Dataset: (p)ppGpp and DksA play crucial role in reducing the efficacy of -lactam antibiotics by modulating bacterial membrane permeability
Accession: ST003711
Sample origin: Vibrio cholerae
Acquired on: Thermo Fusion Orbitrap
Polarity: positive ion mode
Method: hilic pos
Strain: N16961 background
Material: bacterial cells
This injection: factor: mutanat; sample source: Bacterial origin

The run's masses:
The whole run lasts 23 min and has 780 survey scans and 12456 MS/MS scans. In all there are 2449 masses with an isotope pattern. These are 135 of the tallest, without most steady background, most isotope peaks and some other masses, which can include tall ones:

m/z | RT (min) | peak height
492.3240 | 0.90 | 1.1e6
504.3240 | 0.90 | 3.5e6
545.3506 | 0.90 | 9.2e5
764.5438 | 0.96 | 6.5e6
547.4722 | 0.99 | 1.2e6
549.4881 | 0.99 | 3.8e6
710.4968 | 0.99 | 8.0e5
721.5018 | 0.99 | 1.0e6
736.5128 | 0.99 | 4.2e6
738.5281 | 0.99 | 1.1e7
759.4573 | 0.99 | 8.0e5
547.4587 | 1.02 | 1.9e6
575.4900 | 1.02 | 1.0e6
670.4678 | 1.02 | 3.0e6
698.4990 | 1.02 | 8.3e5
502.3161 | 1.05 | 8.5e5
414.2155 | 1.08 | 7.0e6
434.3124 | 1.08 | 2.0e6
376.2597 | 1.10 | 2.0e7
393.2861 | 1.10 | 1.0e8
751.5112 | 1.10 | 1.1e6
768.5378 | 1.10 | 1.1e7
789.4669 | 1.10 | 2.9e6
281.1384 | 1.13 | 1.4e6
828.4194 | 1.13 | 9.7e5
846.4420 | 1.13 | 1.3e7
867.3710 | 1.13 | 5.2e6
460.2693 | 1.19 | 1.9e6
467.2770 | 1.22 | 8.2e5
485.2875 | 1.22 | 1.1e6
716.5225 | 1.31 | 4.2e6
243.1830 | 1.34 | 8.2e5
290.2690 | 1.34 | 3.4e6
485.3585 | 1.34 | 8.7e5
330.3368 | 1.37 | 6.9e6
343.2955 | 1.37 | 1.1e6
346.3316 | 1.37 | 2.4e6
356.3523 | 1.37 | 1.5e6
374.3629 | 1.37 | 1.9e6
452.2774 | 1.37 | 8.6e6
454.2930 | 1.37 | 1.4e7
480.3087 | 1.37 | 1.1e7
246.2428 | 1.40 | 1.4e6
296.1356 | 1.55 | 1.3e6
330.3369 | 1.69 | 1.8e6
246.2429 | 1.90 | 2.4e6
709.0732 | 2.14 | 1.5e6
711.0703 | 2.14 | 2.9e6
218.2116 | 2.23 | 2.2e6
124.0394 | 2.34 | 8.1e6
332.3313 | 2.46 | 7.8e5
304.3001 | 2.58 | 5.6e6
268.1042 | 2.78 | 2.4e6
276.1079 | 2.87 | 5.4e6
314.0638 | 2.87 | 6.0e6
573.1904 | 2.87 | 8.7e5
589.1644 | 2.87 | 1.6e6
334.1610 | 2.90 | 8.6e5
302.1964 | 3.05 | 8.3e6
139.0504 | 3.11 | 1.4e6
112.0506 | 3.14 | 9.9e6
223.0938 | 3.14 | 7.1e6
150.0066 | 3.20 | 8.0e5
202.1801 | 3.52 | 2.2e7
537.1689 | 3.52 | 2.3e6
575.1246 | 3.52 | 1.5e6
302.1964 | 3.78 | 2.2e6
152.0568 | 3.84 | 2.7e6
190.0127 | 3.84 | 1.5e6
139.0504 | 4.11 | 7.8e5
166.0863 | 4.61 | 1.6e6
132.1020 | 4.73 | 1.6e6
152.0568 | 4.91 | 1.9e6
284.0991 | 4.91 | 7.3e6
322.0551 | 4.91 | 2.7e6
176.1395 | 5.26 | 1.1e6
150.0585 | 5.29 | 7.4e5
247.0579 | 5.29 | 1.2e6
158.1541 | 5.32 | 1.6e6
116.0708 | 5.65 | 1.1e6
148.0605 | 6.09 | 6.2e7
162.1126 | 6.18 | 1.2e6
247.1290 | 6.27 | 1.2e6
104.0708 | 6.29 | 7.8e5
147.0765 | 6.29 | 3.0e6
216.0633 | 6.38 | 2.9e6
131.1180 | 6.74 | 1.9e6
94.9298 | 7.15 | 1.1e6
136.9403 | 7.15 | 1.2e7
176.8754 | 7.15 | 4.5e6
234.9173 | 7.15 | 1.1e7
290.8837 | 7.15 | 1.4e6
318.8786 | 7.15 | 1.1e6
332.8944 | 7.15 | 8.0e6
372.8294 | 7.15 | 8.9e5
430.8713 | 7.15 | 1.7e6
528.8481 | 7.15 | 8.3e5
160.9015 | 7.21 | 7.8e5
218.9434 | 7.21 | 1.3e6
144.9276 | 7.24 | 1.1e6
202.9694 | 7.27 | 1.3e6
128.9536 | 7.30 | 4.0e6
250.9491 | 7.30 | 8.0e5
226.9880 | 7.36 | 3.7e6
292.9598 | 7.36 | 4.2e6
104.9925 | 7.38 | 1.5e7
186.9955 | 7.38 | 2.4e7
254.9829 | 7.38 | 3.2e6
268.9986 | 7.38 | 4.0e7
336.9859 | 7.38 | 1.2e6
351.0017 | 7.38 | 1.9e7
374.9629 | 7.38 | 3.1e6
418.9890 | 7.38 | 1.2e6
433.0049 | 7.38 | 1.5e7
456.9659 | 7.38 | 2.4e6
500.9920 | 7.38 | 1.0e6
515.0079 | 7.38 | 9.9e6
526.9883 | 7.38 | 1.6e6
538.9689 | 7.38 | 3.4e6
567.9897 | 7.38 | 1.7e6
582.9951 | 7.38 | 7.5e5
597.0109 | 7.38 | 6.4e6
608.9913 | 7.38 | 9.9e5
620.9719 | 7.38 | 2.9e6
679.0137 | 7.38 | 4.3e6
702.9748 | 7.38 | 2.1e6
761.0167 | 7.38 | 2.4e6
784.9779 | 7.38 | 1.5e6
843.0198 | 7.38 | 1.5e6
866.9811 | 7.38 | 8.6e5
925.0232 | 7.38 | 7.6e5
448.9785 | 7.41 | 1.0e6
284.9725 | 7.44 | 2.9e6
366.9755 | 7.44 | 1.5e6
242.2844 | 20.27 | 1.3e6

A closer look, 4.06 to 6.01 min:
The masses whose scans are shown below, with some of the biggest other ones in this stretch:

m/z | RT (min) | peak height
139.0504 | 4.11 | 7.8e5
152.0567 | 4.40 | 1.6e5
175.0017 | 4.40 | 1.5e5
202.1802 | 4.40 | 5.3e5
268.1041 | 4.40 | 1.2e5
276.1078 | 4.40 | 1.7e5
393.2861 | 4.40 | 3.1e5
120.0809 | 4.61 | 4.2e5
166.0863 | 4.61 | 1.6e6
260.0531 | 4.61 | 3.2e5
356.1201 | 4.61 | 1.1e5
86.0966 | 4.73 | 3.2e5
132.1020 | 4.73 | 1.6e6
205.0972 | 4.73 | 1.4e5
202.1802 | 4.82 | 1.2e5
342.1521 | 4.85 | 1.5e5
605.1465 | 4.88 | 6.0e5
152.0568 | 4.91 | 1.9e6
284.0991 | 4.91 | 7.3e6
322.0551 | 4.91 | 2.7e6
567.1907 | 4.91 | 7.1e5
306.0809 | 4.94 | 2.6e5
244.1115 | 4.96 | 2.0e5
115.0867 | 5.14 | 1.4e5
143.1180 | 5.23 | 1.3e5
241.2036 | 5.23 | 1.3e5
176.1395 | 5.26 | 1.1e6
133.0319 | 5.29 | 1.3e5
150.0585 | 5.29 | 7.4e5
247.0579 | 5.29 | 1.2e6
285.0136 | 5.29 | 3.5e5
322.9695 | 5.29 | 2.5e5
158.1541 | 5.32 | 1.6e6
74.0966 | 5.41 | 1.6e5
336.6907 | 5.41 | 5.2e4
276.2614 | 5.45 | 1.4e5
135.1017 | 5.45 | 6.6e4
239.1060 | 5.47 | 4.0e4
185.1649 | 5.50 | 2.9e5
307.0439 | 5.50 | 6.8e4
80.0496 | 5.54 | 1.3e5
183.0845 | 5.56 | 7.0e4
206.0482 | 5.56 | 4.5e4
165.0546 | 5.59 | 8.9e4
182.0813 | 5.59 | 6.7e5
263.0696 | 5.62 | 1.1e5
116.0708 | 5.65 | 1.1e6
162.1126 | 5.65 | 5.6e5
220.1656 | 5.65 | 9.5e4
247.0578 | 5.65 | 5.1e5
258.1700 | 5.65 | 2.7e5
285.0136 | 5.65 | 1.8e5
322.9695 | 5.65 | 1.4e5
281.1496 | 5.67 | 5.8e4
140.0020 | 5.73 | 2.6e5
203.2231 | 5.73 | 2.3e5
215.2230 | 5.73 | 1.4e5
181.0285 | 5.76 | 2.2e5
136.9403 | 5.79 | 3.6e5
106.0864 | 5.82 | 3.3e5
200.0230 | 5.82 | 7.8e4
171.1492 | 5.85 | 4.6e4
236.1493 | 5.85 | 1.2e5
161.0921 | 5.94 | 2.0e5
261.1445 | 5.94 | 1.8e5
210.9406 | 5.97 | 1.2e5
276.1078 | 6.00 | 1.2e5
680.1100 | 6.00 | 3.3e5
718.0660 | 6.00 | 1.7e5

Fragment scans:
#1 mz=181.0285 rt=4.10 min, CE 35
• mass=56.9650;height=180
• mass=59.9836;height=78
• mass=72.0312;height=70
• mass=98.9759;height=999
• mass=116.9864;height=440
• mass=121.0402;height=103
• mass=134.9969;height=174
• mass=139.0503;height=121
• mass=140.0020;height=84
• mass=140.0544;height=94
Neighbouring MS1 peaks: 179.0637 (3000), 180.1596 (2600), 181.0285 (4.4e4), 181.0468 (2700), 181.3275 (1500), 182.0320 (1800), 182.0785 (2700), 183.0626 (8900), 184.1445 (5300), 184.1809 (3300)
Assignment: Likely inorganic or metal-containing ion. Confidence 0.80.

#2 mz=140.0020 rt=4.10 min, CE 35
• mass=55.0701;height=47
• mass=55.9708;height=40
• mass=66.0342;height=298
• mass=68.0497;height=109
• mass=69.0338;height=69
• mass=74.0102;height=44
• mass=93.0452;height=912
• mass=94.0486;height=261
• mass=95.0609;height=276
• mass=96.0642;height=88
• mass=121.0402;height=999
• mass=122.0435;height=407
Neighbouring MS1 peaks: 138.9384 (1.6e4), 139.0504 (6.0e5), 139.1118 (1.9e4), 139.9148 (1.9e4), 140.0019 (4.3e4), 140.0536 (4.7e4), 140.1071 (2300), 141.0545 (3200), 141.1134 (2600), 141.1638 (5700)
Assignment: Unassigned. The spectrum may be mixed.

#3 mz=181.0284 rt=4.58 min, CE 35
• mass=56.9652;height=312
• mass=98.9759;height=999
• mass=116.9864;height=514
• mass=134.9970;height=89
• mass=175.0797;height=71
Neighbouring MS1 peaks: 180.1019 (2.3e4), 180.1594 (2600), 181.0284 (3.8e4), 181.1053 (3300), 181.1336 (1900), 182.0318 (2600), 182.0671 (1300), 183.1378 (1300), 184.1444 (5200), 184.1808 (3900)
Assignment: Likely inorganic or metal-containing ion. Confidence 0.80.

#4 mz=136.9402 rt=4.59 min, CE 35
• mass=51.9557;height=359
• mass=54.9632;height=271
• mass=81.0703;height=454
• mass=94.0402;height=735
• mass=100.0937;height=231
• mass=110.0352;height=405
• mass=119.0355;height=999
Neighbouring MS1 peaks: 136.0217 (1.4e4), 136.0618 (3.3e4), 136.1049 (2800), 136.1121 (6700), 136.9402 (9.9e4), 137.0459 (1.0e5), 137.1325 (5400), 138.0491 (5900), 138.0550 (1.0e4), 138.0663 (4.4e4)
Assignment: Unknown. The spectrum may be mixed.

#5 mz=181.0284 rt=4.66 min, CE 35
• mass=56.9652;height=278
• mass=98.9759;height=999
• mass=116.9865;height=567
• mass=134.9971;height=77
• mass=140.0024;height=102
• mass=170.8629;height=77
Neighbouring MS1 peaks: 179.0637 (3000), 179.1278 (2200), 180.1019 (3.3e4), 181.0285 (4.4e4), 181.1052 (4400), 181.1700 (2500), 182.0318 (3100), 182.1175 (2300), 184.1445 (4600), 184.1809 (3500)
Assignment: Likely inorganic or metal-containing ion. Confidence 0.80.

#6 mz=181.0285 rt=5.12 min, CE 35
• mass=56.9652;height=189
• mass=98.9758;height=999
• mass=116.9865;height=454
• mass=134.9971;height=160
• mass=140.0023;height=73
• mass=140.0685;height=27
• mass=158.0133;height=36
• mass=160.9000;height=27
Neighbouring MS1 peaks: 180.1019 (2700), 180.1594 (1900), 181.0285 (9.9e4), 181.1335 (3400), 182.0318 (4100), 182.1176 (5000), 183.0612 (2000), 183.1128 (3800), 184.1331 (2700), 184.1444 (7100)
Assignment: Likely inorganic or metal-containing ion. Confidence 0.80.

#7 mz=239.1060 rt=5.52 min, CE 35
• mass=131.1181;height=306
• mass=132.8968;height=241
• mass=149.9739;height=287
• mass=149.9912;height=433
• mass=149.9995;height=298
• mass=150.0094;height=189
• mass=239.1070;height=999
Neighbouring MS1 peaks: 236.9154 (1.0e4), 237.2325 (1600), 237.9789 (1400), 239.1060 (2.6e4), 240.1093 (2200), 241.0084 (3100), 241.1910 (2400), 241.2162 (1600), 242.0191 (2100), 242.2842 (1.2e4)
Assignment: The ion is C8H19N2O4S+. This scan alone may not settle the call.

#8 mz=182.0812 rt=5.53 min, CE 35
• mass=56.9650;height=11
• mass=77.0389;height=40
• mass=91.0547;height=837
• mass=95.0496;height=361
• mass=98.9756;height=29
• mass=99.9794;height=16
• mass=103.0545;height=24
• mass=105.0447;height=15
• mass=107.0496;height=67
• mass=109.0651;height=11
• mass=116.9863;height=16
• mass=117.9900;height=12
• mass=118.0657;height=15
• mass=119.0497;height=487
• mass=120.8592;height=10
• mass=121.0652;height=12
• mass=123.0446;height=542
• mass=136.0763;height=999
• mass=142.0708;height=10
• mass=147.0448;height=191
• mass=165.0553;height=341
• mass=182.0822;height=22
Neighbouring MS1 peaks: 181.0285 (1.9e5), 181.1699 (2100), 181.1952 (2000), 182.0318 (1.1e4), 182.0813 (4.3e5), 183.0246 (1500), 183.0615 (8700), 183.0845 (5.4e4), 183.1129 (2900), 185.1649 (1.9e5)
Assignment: [M+H]+ of Tyrosine (C9H11NO3); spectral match. NC(Cc1ccc(O)cc1)C(=O)O.
Peak formulas, by exact mass: 182.0822 C9H12NO3+ precursor | 165.0553 C9H9O3+ loss of NH3 | 147.0448 C9H7O2+ loss of H2O + NH3 | 136.0763 C8H10NO+ loss of CH2O2 | 123.0446 C7H7O2+ loss of C2H5NO | 121.0652 C8H9O+ loss of CH3NO2 | 119.0497 C8H7O+ loss of CH5NO2 | 118.0657 C8H8N+ loss of CH2O2 + H2O | 109.0651 C7H9O+ loss of C2H3NO2 | 107.0496 C7H7O+ loss of C2H5NO2 | 103.0545 C8H7+ loss of CH5NO3 | 95.0496 C6H7O+ loss of C3H5NO2 | 91.0547 C7H7+ loss of C2H5NO3 | 77.0389 C6H5+

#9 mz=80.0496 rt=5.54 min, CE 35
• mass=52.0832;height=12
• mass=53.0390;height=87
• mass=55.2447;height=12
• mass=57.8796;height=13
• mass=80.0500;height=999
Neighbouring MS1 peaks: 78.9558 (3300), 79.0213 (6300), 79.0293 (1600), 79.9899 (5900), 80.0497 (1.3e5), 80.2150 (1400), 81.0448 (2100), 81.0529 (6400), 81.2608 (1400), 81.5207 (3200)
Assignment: The ion is C5H6N+. This scan alone may not settle the call. Confidence 0.97.
Peak formulas, by exact mass: 80.0500 C5H6N+ precursor | 53.0390 C4H5+ loss of HCN

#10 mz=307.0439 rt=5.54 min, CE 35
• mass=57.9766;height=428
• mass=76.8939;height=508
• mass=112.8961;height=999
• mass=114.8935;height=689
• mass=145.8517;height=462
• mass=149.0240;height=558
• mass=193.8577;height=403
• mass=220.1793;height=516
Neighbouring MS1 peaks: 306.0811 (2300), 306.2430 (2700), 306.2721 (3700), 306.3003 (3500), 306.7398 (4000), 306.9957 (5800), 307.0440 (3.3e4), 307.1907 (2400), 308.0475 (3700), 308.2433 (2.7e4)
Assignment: Likely inorganic or metal-containing ion. Confidence 0.65.

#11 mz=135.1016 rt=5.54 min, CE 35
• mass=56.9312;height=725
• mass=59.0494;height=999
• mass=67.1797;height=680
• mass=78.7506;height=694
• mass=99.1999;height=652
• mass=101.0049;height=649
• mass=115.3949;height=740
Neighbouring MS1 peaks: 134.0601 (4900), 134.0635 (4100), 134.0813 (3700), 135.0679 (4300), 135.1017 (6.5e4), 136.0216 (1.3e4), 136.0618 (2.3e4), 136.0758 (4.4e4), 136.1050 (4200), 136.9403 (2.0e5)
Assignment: Likely formula C6H14O3 ([M+H]+, ion C6H15O3+). Some main peaks are unassigned, so the spectrum may be mixed.

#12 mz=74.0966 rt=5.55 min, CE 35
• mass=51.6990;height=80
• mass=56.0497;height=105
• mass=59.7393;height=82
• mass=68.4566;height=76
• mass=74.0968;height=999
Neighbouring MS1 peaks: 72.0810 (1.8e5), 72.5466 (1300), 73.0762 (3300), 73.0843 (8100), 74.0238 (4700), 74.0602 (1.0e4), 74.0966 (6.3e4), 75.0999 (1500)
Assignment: The ion is C4H12N+. This scan alone may not settle the call.

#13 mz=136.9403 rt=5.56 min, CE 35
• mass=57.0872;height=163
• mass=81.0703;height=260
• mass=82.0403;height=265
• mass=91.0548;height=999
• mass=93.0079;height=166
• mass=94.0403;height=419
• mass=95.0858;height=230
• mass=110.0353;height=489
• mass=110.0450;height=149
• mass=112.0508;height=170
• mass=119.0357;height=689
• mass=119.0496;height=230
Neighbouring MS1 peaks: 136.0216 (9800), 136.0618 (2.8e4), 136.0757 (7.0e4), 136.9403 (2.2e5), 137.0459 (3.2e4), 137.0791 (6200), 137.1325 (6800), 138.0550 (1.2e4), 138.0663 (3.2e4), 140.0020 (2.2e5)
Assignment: No annotation.

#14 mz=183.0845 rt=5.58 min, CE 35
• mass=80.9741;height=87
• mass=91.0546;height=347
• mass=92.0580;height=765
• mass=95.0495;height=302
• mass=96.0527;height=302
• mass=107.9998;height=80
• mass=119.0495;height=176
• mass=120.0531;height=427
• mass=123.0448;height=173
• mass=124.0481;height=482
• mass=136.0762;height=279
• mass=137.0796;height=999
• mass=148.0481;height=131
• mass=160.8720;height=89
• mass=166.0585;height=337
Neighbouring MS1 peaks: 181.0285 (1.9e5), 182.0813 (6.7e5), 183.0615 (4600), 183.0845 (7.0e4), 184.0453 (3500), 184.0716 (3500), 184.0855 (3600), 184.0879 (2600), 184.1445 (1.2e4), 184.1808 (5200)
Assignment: The ion is C9H12NO3+. The selected precursor is its M+1 isotope peak.

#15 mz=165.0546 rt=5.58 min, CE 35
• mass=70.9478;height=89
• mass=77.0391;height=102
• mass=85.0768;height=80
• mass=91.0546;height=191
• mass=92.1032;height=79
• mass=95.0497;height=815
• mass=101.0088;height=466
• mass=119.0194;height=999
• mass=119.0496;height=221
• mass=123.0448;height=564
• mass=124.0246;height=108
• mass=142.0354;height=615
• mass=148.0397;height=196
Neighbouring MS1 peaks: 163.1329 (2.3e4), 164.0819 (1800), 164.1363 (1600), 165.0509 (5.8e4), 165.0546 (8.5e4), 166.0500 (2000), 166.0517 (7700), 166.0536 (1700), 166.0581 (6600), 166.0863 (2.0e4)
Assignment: Comes out with scan 8, and the two masses fit one molecule, C9H11NO3, as [M+H]+ there and [M+H-NH3]+ here. The ion is then C9H9O3+.

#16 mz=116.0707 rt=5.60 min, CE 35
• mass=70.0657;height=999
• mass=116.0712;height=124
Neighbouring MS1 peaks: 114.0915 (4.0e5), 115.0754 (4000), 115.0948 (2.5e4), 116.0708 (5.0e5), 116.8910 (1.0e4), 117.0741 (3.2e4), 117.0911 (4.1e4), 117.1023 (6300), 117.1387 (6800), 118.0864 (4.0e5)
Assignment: Likely formula C5H9NO2 ([M+H]+, ion C5H10NO2+). Confidence 0.73. Likely class: Carboxylic acids and derivatives. This scan alone may not settle the call.
Candidates for C5H9NO2 [M+H]+, with the chance of each: Proline, O=C(O)C1CCCN1: 0.32 | Allylglycine, C=CCC(N)C(=O)O: 0.03 | other: 0.65
Peak formulas, by exact mass: 116.0712 C5H10NO2+ precursor | 70.0657 C4H8N+ loss of CH2O2

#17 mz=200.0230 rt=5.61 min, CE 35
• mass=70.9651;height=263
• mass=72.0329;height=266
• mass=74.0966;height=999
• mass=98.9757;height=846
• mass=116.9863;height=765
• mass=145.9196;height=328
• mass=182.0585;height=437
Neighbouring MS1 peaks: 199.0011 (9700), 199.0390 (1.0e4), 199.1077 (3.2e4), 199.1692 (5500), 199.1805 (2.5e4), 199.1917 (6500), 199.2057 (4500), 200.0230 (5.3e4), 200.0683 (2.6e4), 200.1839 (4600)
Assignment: Likely inorganic or metal-containing ion. This scan alone may not settle the call. Confidence 0.78.

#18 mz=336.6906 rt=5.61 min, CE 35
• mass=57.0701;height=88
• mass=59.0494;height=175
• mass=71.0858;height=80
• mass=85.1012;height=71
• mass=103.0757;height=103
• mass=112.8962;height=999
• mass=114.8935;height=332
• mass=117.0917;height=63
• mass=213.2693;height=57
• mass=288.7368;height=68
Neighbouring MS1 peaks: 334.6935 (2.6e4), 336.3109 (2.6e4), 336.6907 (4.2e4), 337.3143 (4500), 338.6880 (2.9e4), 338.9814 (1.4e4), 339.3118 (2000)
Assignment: Likely inorganic or metal-containing ion. Confidence 0.80.

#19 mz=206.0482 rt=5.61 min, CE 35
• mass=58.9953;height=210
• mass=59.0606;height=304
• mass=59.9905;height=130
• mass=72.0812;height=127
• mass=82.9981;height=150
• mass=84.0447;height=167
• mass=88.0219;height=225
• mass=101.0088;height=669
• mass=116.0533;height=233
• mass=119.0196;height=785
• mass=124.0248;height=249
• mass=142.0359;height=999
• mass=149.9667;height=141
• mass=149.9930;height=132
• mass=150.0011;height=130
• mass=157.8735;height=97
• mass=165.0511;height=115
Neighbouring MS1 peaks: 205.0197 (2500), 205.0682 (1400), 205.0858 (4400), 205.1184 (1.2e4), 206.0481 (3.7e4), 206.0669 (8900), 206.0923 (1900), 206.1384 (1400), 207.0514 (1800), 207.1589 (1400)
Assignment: Tentative composition C7H12NO4S+. The call may need more than this one scan. Some main peaks are unassigned, so the spectrum may be mixed.

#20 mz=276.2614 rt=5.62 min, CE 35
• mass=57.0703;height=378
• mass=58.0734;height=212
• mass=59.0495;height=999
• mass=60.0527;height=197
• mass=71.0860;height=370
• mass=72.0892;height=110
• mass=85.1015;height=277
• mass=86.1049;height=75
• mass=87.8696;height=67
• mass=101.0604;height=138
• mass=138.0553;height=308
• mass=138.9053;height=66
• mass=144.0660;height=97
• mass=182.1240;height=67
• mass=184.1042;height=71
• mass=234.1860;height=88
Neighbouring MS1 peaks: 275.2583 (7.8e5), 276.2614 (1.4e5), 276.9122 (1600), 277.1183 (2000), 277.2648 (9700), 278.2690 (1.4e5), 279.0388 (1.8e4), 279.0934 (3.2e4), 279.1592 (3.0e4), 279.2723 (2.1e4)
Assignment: Likely formula C16H34O3 ([M+H]+, ion C16H35O3+). The selected precursor is its M+1 isotope peak. Confidence 0.91.

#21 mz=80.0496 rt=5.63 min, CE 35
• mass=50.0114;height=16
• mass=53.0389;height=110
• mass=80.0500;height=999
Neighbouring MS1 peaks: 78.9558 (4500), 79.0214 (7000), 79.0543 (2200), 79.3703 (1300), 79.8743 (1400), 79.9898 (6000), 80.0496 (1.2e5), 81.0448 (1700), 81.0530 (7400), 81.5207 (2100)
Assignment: The ion is C5H6N+. This scan alone may not settle the call. Confidence 0.98.
Peak formulas, by exact mass: 80.0500 C5H6N+ precursor | 53.0389 C4H5+ loss of HCN

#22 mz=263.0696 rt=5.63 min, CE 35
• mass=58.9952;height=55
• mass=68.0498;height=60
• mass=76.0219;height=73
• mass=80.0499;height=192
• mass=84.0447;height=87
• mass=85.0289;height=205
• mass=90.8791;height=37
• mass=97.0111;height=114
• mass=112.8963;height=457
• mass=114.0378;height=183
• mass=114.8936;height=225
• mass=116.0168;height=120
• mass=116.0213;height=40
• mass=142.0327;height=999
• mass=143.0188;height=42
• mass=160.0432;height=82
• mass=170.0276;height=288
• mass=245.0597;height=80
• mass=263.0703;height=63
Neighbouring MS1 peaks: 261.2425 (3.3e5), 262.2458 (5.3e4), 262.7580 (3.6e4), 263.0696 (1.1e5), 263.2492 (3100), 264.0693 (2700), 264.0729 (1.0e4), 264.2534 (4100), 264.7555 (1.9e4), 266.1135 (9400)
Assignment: Tentative composition C9H15N2O5S+. Confidence 0.61.
Candidates for C9H14N2O5S [M+H]+, with the chance of each: O=CCCC(=O)NC(CS)C(=O)NCC(=O)O (in silico): 0.13 | other: 0.87
Peak formulas, by exact mass: 263.0703 C9H15N2O5S+ precursor | 245.0597 C9H13N2O4S+ loss of H2O | 170.0276 C7H8NO2S+ loss of C2H7NO3 | 160.0432 C6H10NO2S+ | 142.0327 C6H8NOS+ | 116.0168 C4H6NOS+ | 114.0378 C5H8NS+ | 97.0111 C5H5S+ | 85.0289 C4H5O2+ | 84.0447 C4H6NO+ | 80.0499 C5H6N+ | 76.0219 C2H6NS+ | 68.0498 C4H6N+ | 58.9952 C2H3S+

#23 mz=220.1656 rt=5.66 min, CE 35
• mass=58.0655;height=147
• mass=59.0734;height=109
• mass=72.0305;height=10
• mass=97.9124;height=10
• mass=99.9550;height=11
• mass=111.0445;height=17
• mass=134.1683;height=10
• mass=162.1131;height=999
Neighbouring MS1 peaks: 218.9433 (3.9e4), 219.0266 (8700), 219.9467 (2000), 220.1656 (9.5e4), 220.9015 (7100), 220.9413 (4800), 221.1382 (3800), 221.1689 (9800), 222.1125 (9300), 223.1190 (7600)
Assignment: Ranked ion formulas (unconfirmed): C9H22N3O3+, score 0.76. If C9H22N3O3+: assigned ions: 162.1131 C7H16NO3+, 58.0655 C3H8N+.

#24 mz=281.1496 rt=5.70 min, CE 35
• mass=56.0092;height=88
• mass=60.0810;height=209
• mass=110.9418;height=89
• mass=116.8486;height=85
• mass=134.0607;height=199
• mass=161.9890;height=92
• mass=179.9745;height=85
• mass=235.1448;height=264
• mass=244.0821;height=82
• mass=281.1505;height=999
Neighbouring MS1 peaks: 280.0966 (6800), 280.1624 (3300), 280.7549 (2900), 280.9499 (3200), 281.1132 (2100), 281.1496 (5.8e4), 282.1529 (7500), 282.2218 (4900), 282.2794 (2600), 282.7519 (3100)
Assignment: Tentative composition C14H21N2O4+. Confidence 0.52.
Peak formulas, by exact mass: 281.1505 C14H21N2O4+ precursor | 235.1448 C13H19N2O2+ loss of CH2O2 | 134.0607 C8H8NO+ | 60.0810 C3H10N+

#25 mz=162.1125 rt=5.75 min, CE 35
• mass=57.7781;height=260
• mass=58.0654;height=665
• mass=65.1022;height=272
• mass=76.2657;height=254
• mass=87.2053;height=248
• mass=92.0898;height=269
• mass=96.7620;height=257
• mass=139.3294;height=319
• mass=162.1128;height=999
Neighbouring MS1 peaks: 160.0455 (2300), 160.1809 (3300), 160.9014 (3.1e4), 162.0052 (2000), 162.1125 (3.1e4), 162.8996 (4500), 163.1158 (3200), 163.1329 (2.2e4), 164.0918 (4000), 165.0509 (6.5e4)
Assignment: The ion is C7H16NO3+. This scan alone may not settle the call. Some main peaks are unassigned, so the spectrum may be mixed.

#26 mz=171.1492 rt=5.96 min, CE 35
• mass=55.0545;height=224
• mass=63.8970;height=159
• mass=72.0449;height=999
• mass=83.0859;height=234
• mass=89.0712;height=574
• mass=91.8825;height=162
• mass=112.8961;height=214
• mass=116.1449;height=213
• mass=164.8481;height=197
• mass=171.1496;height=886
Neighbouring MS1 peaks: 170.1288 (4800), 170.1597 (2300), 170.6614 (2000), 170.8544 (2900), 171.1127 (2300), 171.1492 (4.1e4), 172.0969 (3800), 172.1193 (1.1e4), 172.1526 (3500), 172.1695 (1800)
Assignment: [M+H]+ of C9H18N2O; best candidate, uncertain: 3-Cyclohexyl-1,1-dimethylurea, CN(C)C(=O)NC1CCCCC1. Confidence 0.58.
Candidates for C9H18N2O [M+H]+, with the chance of each: 3-Cyclohexyl-1,1-dimethylurea, CN(C)C(=O)NC1CCCCC1: 0.58 | N,N,4,4,6-pentamethyl-5,6-dihydro-1,3-oxazin-2-amine, CC1CC(C)(C)N=C(N(C)C)O1: 0.05 | other: 0.37
Peak formulas, by exact mass: 171.1496 C9H19N2O+ precursor | 89.0712 C3H9N2O+ loss of C6H10 | 83.0859 C6H11+ loss of C3H8N2O | 72.0449 C3H6NO+ loss of C6H13N | 55.0545 C4H7+

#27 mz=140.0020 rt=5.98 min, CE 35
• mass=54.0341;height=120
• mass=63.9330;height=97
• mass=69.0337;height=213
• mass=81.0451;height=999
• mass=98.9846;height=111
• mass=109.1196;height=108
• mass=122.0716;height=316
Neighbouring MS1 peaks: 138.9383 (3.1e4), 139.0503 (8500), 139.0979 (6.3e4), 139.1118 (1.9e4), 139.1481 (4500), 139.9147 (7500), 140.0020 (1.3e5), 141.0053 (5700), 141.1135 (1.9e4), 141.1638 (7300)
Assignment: Not annotated.

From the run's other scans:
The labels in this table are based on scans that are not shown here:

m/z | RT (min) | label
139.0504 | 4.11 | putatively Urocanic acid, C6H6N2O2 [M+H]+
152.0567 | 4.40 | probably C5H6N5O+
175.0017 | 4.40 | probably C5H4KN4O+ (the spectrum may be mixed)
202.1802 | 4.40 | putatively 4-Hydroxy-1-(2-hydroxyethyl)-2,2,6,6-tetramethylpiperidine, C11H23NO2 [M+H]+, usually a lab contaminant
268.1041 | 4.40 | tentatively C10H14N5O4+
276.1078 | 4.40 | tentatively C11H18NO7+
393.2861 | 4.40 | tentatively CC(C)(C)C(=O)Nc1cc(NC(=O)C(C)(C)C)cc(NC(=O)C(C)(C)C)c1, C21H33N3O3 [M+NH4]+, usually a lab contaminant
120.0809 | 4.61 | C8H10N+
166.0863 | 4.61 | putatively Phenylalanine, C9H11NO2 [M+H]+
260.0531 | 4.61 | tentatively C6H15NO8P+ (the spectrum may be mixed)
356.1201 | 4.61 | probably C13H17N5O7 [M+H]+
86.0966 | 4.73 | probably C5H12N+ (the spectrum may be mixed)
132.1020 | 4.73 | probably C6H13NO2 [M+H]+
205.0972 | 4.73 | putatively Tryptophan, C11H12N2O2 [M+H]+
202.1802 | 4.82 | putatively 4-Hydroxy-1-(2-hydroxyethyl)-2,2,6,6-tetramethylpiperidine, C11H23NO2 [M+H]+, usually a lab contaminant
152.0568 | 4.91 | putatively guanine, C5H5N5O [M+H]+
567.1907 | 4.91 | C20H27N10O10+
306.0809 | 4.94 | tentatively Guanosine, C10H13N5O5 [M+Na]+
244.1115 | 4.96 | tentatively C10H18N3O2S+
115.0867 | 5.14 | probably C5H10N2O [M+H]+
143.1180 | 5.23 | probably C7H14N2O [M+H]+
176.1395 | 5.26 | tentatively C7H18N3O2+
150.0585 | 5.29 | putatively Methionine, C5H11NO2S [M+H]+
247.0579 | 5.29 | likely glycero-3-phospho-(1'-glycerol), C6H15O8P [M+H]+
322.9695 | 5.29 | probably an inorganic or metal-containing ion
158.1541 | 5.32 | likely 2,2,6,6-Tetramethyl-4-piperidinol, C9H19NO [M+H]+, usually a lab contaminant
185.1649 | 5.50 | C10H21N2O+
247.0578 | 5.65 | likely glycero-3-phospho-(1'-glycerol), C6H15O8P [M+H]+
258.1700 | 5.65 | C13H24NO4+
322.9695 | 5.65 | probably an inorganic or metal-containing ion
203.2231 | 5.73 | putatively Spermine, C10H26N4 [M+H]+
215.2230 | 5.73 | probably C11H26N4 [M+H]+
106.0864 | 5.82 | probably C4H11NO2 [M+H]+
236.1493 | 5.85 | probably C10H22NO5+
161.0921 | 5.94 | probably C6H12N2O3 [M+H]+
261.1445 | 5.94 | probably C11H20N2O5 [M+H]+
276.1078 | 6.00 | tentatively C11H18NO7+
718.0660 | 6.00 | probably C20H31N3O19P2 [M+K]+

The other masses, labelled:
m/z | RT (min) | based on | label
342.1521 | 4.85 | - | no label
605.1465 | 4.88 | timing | probably [2M+K]+ of the molecule that gives 306.0809 (tentatively Guanosine)
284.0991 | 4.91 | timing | probably [M+H]+ of the molecule that gives 306.0809 (tentatively Guanosine)
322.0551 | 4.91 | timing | probably [M+K]+ of the molecule that gives 306.0809 (tentatively Guanosine)
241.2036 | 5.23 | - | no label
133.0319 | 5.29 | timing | probably [M+H-NH3]+ of the molecule that gives 150.0585 (putatively Methionine)
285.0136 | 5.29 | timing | probably [M+K]+ of the molecule that gives 247.0579 (likely glycero-3-phospho-(1'-glycerol))
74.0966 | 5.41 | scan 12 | probably C4H12N+
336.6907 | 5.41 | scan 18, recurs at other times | probably an inorganic or metal-containing ion (perhaps background, or a peak's tail)
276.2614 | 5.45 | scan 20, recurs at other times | perhaps an isotope peak of C16H35O3+ (perhaps background, or a peak's tail)
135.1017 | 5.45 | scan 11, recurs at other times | probably C6H14O3 [M+H]+ (the spectrum may be mixed) (perhaps background, or a peak's tail)
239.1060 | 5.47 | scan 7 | probably C8H19N2O4S+
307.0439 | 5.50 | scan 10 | probably an inorganic or metal-containing ion
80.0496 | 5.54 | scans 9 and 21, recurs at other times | probably C5H6N+ (perhaps background, or a peak's tail)
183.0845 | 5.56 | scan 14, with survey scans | probably an isotope peak of 182.0813
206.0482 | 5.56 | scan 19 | tentatively C7H12NO4S+ (the spectrum may be mixed)
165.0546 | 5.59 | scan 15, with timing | probably [M+H-NH3]+ of the molecule that gives 182.0813 (putatively Tyrosine)
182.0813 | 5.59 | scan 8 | putatively Tyrosine, C9H11NO3 [M+H]+
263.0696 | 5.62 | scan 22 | tentatively C9H15N2O5S+
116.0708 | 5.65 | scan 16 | probably C5H9NO2 [M+H]+
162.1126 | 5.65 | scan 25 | probably C7H16NO3+ (the spectrum may be mixed)
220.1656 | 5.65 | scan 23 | no label
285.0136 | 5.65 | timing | probably [M+K]+ of the molecule that gives 247.0578 (likely glycero-3-phospho-(1'-glycerol))
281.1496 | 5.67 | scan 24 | tentatively C14H21N2O4+
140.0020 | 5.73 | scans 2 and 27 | no label
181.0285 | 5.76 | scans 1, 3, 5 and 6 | probably an inorganic or metal-containing ion
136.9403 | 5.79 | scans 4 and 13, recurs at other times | no label (perhaps background, or a peak's tail)
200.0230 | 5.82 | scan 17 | probably an inorganic or metal-containing ion
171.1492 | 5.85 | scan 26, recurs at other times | tentatively 3-Cyclohexyl-1,1-dimethylurea, C9H18N2O [M+H]+ (perhaps background, or a peak's tail)
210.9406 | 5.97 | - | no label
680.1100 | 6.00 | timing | probably [M+H]+ of the molecule that gives 718.0660 (C20H31N3O19P2)

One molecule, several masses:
- At 4.94 min, 4 masses probably come from one molecule, tentatively Guanosine (C10H13N5O5): 306.0809 [M+Na]+, 284.0991 [M+H]+, 322.0551 [M+K]+ and 605.1465 [2M+K]+.
- At 5.29 min, 2 masses probably come from one molecule, likely glycero-3-phospho-(1'-glycerol) (C6H15O8P): 247.0579 [M+H]+ and 285.0136 [M+K]+.
- At 5.29 min, 2 masses probably come from one molecule, putatively Methionine (C5H11NO2S): 150.0585 [M+H]+ and 133.0319 [M+H-NH3]+.
- At 5.59 min, 2 masses probably come from one molecule, putatively Tyrosine (C9H11NO3): 182.0813 [M+H]+ and 165.0546 [M+H-NH3]+.
- At 5.65 min, 2 masses probably come from one molecule, likely glycero-3-phospho-(1'-glycerol) (C6H15O8P): 247.0578 [M+H]+ and 285.0136 [M+K]+.
- At 6.00 min, 2 masses probably come from one molecule, C20H31N3O19P2: 718.0660 [M+K]+ and 680.1100 [M+H]+.